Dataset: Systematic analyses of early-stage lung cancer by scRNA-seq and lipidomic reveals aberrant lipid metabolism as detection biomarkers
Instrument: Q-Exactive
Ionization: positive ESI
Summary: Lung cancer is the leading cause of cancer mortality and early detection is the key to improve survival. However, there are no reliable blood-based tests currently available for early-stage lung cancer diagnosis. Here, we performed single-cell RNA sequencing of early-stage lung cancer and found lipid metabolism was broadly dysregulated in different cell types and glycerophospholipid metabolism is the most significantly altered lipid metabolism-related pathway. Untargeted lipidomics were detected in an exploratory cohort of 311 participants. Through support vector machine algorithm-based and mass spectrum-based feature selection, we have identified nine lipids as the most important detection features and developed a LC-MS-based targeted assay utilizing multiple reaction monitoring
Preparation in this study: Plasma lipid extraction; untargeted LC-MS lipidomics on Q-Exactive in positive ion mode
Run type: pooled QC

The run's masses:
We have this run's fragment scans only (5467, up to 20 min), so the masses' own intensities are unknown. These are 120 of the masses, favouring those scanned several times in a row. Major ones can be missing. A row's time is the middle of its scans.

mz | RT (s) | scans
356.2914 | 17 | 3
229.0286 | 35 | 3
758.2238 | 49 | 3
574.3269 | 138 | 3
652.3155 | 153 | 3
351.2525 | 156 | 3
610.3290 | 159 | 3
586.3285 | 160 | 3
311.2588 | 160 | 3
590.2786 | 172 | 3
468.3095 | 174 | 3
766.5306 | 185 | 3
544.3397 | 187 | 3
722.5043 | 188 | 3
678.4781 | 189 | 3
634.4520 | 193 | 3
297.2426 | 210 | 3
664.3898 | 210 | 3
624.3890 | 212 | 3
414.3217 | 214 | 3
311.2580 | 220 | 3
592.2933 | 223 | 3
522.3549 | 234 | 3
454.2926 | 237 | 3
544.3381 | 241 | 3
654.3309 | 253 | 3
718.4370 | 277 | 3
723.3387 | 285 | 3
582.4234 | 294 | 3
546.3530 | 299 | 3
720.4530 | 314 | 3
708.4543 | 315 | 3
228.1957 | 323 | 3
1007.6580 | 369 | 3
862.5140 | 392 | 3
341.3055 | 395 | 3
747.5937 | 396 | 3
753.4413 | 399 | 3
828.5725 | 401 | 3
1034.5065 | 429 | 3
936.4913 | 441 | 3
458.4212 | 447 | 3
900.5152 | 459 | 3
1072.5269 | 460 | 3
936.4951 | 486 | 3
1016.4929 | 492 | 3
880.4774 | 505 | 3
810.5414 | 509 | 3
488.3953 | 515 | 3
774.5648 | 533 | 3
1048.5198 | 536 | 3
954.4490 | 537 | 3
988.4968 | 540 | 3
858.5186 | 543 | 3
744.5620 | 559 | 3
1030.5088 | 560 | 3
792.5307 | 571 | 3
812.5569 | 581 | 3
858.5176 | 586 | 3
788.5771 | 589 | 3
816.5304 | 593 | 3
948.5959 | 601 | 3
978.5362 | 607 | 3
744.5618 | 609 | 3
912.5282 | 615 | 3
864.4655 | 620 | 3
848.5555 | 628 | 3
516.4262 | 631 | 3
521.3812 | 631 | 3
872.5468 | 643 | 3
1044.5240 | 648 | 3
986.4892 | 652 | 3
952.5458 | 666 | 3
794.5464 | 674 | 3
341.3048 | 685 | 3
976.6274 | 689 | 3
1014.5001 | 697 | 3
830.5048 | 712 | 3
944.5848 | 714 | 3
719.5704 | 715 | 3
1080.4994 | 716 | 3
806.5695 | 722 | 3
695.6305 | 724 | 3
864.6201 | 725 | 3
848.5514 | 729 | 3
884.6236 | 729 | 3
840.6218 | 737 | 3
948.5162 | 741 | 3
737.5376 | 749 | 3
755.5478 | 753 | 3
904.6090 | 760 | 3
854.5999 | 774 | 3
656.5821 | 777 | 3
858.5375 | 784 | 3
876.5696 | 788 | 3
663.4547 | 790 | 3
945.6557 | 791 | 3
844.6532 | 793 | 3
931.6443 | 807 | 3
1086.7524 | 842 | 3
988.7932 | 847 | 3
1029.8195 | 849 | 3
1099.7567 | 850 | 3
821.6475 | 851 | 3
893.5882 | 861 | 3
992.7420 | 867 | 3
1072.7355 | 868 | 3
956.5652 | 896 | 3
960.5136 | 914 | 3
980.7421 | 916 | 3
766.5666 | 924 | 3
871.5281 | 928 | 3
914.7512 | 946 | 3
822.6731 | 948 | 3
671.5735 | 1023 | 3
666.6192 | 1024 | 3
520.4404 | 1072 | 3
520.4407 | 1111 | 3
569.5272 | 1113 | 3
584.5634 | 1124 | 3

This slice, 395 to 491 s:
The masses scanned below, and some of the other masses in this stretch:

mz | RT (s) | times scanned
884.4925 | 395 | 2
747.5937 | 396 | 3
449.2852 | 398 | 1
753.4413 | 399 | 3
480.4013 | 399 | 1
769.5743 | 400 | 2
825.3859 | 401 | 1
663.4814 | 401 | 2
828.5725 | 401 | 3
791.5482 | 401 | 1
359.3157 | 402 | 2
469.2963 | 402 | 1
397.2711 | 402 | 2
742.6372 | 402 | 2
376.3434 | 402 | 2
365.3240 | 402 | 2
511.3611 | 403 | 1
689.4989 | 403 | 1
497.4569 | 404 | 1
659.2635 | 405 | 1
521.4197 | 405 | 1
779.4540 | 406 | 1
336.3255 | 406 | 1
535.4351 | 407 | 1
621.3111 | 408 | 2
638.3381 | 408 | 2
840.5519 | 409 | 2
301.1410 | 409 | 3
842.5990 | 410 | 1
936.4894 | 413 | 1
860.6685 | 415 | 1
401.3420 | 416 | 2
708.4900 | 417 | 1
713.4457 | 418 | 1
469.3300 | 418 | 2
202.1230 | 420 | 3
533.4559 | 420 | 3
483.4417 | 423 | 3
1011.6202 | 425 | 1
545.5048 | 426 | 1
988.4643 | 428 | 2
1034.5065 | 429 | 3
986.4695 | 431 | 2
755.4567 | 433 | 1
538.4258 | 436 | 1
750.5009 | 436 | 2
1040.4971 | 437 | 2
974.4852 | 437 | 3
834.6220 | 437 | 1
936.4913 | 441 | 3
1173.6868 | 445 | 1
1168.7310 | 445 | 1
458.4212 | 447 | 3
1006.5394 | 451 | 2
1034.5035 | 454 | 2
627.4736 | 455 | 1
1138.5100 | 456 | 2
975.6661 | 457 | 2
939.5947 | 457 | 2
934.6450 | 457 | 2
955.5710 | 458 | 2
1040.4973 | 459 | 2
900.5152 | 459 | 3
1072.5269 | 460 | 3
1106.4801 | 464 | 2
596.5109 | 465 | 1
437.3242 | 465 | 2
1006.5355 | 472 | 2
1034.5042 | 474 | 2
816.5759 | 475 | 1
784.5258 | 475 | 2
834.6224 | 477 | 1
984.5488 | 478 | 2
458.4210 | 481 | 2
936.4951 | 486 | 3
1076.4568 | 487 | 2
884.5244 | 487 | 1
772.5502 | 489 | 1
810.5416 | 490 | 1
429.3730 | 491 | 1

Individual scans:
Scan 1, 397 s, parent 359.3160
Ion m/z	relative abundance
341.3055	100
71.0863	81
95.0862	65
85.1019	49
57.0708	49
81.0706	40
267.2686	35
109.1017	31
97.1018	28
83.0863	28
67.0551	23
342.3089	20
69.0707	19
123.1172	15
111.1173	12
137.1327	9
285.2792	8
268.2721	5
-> C21H42O4, seen as [M+H]+: MG 18:0.
Assigned peaks: 57.0708 C4H9+; 67.0551 C5H7+; 69.0707 C5H9+; 71.0863 C5H11+; 81.0706 C6H9+; 83.0863 C6H11+; 85.1019 C6H13+; 95.0862 C7H11+; 97.1018 C7H13+; 109.1017 C8H13+; 111.1173 C8H15+; 123.1172 C9H15+; 137.1327 C10H17+; 267.2686 C18H35O+ (C3H8O3 lost); 285.2792 C18H37O2+ (C3H6O2 lost); 341.3055 C21H41O3+ (H2O lost)

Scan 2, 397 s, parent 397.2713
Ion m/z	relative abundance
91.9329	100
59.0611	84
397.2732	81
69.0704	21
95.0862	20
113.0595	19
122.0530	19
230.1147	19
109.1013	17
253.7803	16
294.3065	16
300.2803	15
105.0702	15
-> Comes out with scan 1, and together they fit one molecule, C21H42O4, as [M+H]+ there and [M+K]+ here. That would make the ion C21H42KO4+.

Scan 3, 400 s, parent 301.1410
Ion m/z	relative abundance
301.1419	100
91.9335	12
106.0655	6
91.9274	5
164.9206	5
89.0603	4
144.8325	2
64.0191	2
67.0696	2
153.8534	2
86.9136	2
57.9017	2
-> Small ions: 106.0655 C7H8N+, 89.0603 C4H9O2+, 64.0191 C4H2N+.

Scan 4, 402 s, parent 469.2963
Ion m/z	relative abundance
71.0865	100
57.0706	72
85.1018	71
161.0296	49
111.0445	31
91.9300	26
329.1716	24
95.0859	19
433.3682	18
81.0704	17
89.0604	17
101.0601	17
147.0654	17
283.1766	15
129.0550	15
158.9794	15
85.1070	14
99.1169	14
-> Best ion formula, uncertain: C24H46KO6+. (p = 0.54).
Assigned peaks: 57.0706 C4H9+; 71.0865 C5H11+; 81.0704 C6H9+; 85.1018 C6H13+; 95.0859 C7H11+; 99.1169 C7H15+; 101.0601 C5H9O2+; 111.0445 C6H7O2+; 129.0550 C6H9O3+; 147.0654 C6H11O4+; 329.1716 C15H30KO5+

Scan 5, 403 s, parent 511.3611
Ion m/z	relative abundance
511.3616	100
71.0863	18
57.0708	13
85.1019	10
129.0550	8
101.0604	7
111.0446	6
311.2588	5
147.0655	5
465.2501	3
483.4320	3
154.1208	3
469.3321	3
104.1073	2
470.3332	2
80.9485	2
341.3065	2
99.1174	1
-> Small ions: 104.1073 C5H14NO+, 99.1174 C7H15+, 85.1019 C6H13+, 71.0863 C5H11+, 57.0708 C4H9+.

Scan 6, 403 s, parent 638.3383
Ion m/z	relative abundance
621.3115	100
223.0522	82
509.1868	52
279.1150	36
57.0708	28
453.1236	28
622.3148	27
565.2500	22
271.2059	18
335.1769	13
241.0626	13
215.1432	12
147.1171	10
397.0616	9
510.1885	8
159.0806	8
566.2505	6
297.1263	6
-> Tentatively CC(C)(C)c1ccc(OP2OCC3(CO2)COP(=O)(Oc2ccc(C(C)(C)C)cc2C(C)(C)C)OC3)c(C(C)(C)C)c1 (C33H50O7P2, [M+NH4]+). (p = 0.55).
Possible structures for C33H50O7P2 [M+NH4]+ (probability): CC(C)(C)c1ccc(OP2OCC3(CO2)COP(=O)(Oc2ccc(C(C)(C)C)cc2C(C)(C)C)OC3)c(C(C)(C)C)c1 55%; other 45%
Assigned peaks: 57.0708 C4H9+; 147.1171 C11H15+; 159.0806 C11H11O+; 215.1432 C15H19O+; 241.0626 C11H14O4P+; 271.2059 C19H27O+; 297.1263 C15H22O4P+; 397.0616 C17H19O7P2+; 453.1236 C21H27O7P2+; 509.1868 C25H35O7P2+; 565.2500 C29H43O7P2+ (C4H11N lost); 621.3115 C33H51O7P2+ (NH3 lost)

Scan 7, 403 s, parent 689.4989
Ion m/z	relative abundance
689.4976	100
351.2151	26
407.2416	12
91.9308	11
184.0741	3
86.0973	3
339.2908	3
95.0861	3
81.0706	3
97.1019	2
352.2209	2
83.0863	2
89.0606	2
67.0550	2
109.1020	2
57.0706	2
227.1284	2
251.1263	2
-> Small ions: 109.1020 C8H13+, 97.1019 C7H13+, 95.0861 C7H11+, 89.0606 C4H9O2+, 86.0973 C5H12N+, 83.0863 C6H11+, 81.0706 C6H9+, 67.0550 C5H7+, 57.0706 C4H9+.

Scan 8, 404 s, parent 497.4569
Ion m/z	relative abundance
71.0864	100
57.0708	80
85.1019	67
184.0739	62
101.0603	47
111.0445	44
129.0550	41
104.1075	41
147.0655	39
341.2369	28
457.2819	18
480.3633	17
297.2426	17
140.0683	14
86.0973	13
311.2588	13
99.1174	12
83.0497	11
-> Small ions: 104.1075 C5H14NO+, 99.1174 C7H15+, 86.0973 C5H12N+, 85.1019 C6H13+, 71.0864 C5H11+, 57.0708 C4H9+.

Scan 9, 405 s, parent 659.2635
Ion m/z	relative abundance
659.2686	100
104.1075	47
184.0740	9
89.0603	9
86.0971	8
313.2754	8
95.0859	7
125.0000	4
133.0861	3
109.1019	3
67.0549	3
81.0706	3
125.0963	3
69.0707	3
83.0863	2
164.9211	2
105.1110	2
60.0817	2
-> Elutes with scan 6, and together they fit one molecule, C33H50O7P2, as [M+NH4]+ there and [M+K]+ here. Without that clue: Small ions: 109.1019 C8H13+, 104.1075 C5H14NO+, 95.0859 C7H11+, 89.0603 C4H9O2+, 86.0971 C5H12N+, 81.0706 C6H9+, 69.0707 C5H9+, 67.0549 C5H7+.

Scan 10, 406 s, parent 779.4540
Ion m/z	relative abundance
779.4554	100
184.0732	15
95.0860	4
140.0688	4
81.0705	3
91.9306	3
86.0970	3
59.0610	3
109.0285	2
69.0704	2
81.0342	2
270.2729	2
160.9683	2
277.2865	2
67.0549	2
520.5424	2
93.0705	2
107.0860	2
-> Small ions: 107.0860 C8H11+, 95.0860 C7H11+, 93.0705 C7H9+, 86.0970 C5H12N+, 81.0705 C6H9+, 69.0704 C5H9+, 67.0549 C5H7+, 59.0610 C2H7N2+.

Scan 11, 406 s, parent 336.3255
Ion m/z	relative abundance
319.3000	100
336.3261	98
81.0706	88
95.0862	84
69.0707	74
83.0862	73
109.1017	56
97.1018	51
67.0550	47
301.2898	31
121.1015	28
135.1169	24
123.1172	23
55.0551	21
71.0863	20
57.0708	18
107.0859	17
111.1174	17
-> A weak lead: FA 22:2 amide, C22H41NO, [M+H]+. (p = 0.92).
Assigned peaks: 55.0551 C4H7+; 57.0708 C4H9+; 67.0550 C5H7+; 69.0707 C5H9+; 71.0863 C5H11+; 81.0706 C6H9+; 83.0862 C6H11+; 95.0862 C7H11+; 97.1018 C7H13+; 107.0859 C8H11+; 109.1017 C8H13+; 111.1174 C8H15+; 121.1015 C9H13+; 123.1172 C9H15+; 135.1169 C10H15+; 301.2898 C22H37+ (H2O + NH3 lost); 319.3000 C22H39O+ (NH3 lost); 336.3261 C22H42NO+ (precursor)

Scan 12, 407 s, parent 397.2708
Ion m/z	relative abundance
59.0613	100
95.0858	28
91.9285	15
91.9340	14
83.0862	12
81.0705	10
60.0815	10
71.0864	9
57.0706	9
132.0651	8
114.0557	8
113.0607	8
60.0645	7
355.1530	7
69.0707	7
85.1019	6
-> Comes out with scan 1, and the two masses fit one molecule, C21H42O4, as [M+H]+ there and [M+K]+ here. The ion is then C21H42KO4+.

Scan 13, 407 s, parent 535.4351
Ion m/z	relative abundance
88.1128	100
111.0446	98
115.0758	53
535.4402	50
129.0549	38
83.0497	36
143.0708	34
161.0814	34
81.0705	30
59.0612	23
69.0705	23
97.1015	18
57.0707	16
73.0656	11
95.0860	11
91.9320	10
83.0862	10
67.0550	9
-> Small ions: 97.1015 C7H13+, 95.0860 C7H11+, 88.1128 C5H14N+, 83.0862 C6H11+, 81.0705 C6H9+, 69.0705 C5H9+, 67.0550 C5H7+, 59.0612 C2H7N2+, 57.0707 C4H9+.

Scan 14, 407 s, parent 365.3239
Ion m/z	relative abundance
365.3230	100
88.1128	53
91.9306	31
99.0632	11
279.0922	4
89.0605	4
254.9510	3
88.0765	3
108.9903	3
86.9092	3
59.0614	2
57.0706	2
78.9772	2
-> Small ions: 89.0605 C4H9O2+, 88.1128 C5H14N+, 88.0765 C4H10NO+.

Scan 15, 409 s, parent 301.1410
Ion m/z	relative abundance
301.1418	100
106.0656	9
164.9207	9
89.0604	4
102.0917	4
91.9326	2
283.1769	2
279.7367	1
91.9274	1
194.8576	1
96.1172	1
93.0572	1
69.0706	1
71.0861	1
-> Small ions: 106.0656 C7H8N+, 89.0604 C4H9O2+, 71.0861 C5H11+, 69.0706 C5H9+.

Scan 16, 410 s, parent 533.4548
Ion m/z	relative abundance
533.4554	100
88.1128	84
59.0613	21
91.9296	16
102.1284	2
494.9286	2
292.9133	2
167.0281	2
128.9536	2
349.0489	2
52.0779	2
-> Ion formula C32H62NaO4+; adduct and structure open. This ion alone may not settle the call. Much of the strong signal is not assigned to this ion.

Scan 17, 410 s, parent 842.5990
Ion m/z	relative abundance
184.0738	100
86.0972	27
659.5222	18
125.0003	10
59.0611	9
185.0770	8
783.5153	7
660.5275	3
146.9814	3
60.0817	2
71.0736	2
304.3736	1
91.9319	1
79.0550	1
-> Best ion formula, uncertain: C48H86NNaO7P+. (p = 0.51).
Assigned peaks: 86.0972 C5H12N+

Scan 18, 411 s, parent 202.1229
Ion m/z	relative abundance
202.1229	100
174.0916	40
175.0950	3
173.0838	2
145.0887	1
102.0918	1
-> Tentatively 6-ethoxy-2,4-dimethylquinoline, CCOc1ccc2nc(C)cc(C)c2c1 (C13H15NO, [M+H]+). (p = 0.67).
Possible structures for C13H15NO [M+H]+ (probability): 6-ethoxy-2,4-dimethylquinoline, CCOc1ccc2nc(C)cc(C)c2c1 67%; other 33%
Assigned peaks: 174.0916 C11H12NO+ (C2H4 lost); 202.1229 C13H16NO+ (precursor)

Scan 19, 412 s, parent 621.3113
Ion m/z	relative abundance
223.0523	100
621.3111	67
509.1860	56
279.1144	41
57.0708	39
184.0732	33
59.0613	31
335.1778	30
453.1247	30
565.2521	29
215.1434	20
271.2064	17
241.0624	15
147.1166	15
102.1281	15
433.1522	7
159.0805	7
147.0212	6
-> Elutes with scan 6, and the two masses fit one molecule, C33H50O7P2, as [M+NH4]+ there and [M+H]+ here. Without that clue: Losses from the precursor: C4H8 to 565.2521. Small ions: 102.1281 C6H16N+, 59.0613 C2H7N2+, 57.0708 C4H9+.

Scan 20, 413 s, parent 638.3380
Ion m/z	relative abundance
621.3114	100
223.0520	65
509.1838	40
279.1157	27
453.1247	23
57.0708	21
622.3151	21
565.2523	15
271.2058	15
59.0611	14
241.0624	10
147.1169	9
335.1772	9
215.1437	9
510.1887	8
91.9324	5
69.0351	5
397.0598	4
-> Best ion formula, uncertain: C33H54NO7P2+. (p = 0.67).
Possible structures for C33H50O7P2 [M+NH4]+ (probability): CC(C)(C)c1ccc(OP2OCC3(CO2)COP(=O)(Oc2ccc(C(C)(C)C)cc2C(C)(C)C)OC3)c(C(C)(C)C)c1 45%; other 55%
Assigned peaks: 57.0708 C4H9+; 147.1169 C11H15+; 215.1437 C15H19O+; 241.0624 C11H14O4P+; 271.2058 C19H27O+; 397.0598 C17H19O7P2+; 453.1247 C21H27O7P2+; 509.1838 C25H35O7P2+; 565.2523 C29H43O7P2+ (C4H11N lost); 621.3114 C33H51O7P2+ (NH3 lost)

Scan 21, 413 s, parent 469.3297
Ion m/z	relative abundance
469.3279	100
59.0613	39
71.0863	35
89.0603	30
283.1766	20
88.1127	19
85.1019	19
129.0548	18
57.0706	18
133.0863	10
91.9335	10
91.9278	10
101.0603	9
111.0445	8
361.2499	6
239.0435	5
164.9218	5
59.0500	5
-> Best ion formula, uncertain: C28H46NaO4+. This ion alone may not settle the call. (p = 0.86).
Assigned peaks: 57.0706 C4H9+; 59.0500 C3H7O+; 71.0863 C5H11+; 85.1019 C6H13+; 101.0603 C5H9O2+; 111.0445 C6H7O2+; 129.0548 C6H9O3+; 469.3279 C28H46NaO4+ (precursor)

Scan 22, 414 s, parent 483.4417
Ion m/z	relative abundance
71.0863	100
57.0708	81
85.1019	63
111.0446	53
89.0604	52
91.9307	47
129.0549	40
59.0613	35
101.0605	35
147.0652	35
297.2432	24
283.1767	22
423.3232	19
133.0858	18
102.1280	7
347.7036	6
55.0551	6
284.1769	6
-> Likely formula C30H58O4 ([M+H]+, ion C30H59O4+). (p = 0.75).
Possible structures for C30H58O4 [M+H]+ (probability): bis(10-methylundecyl) hexanedioate, CC(C)CCCCCCCCCOC(=O)CCCCC(=O)OCCCCCCCCCC(C)C 7%; didodecyl hexanedioate, CCCCCCCCCCCCOC(=O)CCCCC(=O)OCCCCCCCCCCCC 4%; other 89%
Assigned peaks: 55.0551 C4H7+; 57.0708 C4H9+; 71.0863 C5H11+; 85.1019 C6H13+; 101.0605 C5H9O2+; 111.0446 C6H7O2+; 129.0549 C6H9O3+; 147.0652 C6H11O4+; 297.2432 C18H33O3+

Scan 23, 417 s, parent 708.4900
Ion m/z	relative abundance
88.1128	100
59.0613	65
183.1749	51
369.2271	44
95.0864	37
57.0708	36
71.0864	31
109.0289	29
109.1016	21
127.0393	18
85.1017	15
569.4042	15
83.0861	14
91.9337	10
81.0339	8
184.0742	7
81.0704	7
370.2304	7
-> Small ions: 109.1016 C8H13+, 95.0864 C7H11+, 88.1128 C5H14N+, 85.1017 C6H13+, 83.0861 C6H11+, 81.0704 C6H9+, 71.0864 C5H11+, 59.0613 C2H7N2+, 57.0708 C4H9+.

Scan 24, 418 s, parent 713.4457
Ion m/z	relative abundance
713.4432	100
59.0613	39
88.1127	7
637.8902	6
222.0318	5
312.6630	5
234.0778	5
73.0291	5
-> Small ions: 88.1127 C5H14N+, 73.0291 C3H5O2+, 59.0613 C2H7N2+.

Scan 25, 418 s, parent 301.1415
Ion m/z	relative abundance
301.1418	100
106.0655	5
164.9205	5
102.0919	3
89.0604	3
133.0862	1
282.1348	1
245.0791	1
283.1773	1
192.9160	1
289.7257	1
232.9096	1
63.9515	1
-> Losses from the precursor: C4H8 to 245.0791. Small ions: 106.0655 C7H8N+, 89.0604 C4H9O2+.

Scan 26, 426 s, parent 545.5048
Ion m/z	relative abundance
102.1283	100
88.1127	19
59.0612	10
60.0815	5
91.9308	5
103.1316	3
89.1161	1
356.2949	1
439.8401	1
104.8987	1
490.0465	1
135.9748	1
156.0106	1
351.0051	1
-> Ranked ion formulas (unconfirmed): C35H65N2O2+ 0.77. The first would be C35H64N2O2 as [M+H]+. If C35H65N2O2+: assigned ions: 102.1283 C6H16N+, 88.1127 C5H14N+, 60.0815 C3H10N+, 59.0612 C2H7N2+.

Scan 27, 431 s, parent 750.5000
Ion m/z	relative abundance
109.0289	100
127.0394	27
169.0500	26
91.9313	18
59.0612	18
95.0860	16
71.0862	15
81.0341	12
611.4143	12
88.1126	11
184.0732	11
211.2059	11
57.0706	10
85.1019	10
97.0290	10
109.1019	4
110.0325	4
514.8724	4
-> Small ions: 95.0860 C7H11+, 88.1126 C5H14N+, 85.1019 C6H13+, 71.0862 C5H11+, 59.0612 C2H7N2+, 57.0706 C4H9+.

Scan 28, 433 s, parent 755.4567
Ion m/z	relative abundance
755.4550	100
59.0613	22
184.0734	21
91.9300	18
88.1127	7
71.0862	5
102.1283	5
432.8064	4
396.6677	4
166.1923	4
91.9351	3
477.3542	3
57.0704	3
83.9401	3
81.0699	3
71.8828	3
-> Small ions: 102.1283 C6H16N+, 88.1127 C5H14N+, 81.0699 C6H9+, 71.0862 C5H11+, 59.0613 C2H7N2+, 57.0704 C4H9+.

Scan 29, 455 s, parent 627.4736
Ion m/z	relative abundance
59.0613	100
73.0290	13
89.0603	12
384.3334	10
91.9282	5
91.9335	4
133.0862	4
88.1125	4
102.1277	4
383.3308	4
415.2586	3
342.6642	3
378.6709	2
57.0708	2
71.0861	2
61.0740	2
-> Small ions: 89.0603 C4H9O2+, 73.0290 C3H5O2+, 59.0613 C2H7N2+. Ranked ion formulas (unconfirmed): C38H63N2O5+ 0.24.

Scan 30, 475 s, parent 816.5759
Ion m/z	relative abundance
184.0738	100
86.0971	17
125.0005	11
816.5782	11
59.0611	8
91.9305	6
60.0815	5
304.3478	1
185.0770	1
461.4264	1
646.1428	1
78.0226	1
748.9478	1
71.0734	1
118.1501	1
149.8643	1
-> Best ion formula, uncertain: C44H83NO10P+. (p = 0.81).
Assigned peaks: 60.0815 C3H10N+; 86.0971 C5H12N+; 125.0005 C2H6O4P+; 816.5782 C44H83NO10P+ (precursor)

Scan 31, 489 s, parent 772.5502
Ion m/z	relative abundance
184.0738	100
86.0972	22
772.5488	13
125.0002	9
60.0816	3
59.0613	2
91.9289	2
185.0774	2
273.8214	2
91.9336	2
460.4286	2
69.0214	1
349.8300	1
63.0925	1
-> Probably PC 34:3;O, C42H78NO9P, as [M+H]+. (p = 0.87).
Assigned peaks: 86.0972 C5H12N+; 125.0002 C2H6O4P+; 772.5488 C42H79NO9P+ (precursor)

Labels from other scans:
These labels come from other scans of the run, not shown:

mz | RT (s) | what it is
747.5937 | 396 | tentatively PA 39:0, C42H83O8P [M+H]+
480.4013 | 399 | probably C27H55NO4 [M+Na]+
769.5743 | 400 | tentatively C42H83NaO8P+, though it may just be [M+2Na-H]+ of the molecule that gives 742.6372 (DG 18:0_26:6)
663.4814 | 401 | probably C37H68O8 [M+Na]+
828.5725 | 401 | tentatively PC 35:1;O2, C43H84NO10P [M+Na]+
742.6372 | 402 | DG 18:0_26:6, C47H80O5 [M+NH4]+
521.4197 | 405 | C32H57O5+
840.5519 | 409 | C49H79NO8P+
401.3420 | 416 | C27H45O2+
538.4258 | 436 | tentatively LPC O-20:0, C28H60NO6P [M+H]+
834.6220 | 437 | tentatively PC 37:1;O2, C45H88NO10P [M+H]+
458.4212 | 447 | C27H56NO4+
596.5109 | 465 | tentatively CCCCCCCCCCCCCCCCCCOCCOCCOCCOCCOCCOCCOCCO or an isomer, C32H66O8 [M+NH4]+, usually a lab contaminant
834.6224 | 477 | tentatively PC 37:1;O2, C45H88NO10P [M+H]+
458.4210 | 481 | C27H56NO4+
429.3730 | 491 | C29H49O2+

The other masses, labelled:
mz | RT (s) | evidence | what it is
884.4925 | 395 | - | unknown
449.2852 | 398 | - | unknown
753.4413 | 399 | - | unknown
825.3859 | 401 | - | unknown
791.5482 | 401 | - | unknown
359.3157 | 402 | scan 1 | putatively MG 18:0, C21H42O4 [M+H]+
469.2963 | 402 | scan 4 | tentatively C24H46KO6+
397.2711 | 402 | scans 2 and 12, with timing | probably [M+K]+ of the molecule that gives 359.3157 (putatively MG 18:0)
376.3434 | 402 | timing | probably [M+NH4]+ of the molecule that gives 359.3157 (putatively MG 18:0)
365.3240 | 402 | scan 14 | unknown
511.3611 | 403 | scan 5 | unknown
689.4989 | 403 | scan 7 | unknown
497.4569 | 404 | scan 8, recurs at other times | unknown (perhaps background, or a peak's tail)
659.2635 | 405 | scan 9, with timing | probably [M+K]+ of the molecule that gives 638.3381 (C33H50O7P2), usually a lab contaminant
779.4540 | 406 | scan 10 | unknown
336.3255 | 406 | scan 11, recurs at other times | tentatively FA 22:2 amide, C22H41NO [M+H]+, usually a lab contaminant (perhaps background, or a peak's tail)
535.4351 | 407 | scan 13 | unknown
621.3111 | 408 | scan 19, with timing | probably [M+H]+ of the molecule that gives 638.3381 (C33H50O7P2), usually a lab contaminant
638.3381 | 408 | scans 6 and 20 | tentatively CC(C)(C)c1ccc(OP2OCC3(CO2)COP(=O)(Oc2ccc(C(C)(C)C)cc2C(C)(C)C)OC3)c(C(C)(C)C)c1, C33H50O7P2 [M+NH4]+, usually a lab contaminant
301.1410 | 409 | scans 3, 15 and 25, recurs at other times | unknown (perhaps background, or a peak's tail)
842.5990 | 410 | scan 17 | tentatively C48H86NNaO7P+
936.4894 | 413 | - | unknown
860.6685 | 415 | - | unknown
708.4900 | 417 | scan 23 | unknown
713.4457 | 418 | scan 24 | unknown
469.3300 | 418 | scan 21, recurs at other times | tentatively C28H46NaO4+ (perhaps background, or a peak's tail)
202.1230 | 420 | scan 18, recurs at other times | tentatively 6-ethoxy-2,4-dimethylquinoline, C13H15NO [M+H]+ (perhaps background, or a peak's tail)
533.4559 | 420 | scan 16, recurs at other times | probably C32H62NaO4+ (the spectrum may be mixed) (perhaps background, or a peak's tail)
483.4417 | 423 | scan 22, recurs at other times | probably C30H58O4 [M+H]+ (perhaps background, or a peak's tail)
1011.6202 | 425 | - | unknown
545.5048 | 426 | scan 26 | unknown
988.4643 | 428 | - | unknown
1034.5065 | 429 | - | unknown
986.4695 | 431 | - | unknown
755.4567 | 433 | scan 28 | unknown
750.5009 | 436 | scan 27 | unknown
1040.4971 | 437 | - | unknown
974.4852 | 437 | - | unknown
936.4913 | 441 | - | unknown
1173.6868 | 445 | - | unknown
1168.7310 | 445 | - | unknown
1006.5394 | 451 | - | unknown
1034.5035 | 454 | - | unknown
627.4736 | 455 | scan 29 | unknown
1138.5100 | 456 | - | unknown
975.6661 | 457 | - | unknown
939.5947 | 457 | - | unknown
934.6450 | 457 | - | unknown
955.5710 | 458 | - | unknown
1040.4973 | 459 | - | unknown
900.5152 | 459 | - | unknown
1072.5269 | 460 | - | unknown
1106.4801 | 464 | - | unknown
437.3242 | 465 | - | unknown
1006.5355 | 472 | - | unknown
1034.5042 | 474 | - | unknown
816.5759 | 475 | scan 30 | tentatively C44H83NO10P+
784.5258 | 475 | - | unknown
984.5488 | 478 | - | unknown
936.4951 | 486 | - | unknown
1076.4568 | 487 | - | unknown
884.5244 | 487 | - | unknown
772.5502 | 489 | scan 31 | likely PC 34:3;O, C42H78NO9P [M+H]+
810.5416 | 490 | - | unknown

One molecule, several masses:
- At 402 s, 3 masses probably come from one molecule, putatively MG 18:0 (C21H42O4): 359.3157 [M+H]+, 376.3434 [M+NH4]+ and 397.2711 [M+K]+.
- At 408 s, 3 masses probably come from one molecule, tentatively CC(C)(C)c1ccc(OP2OCC3(CO2)COP(=O)(Oc2ccc(C(C)(C)C)cc2C(C)(C)C)OC3)c(C(C)(C)C)c1 (C33H50O7P2), usually a lab contaminant: 638.3381 [M+NH4]+, 621.3111 [M+H]+ and 659.2635 [M+K]+.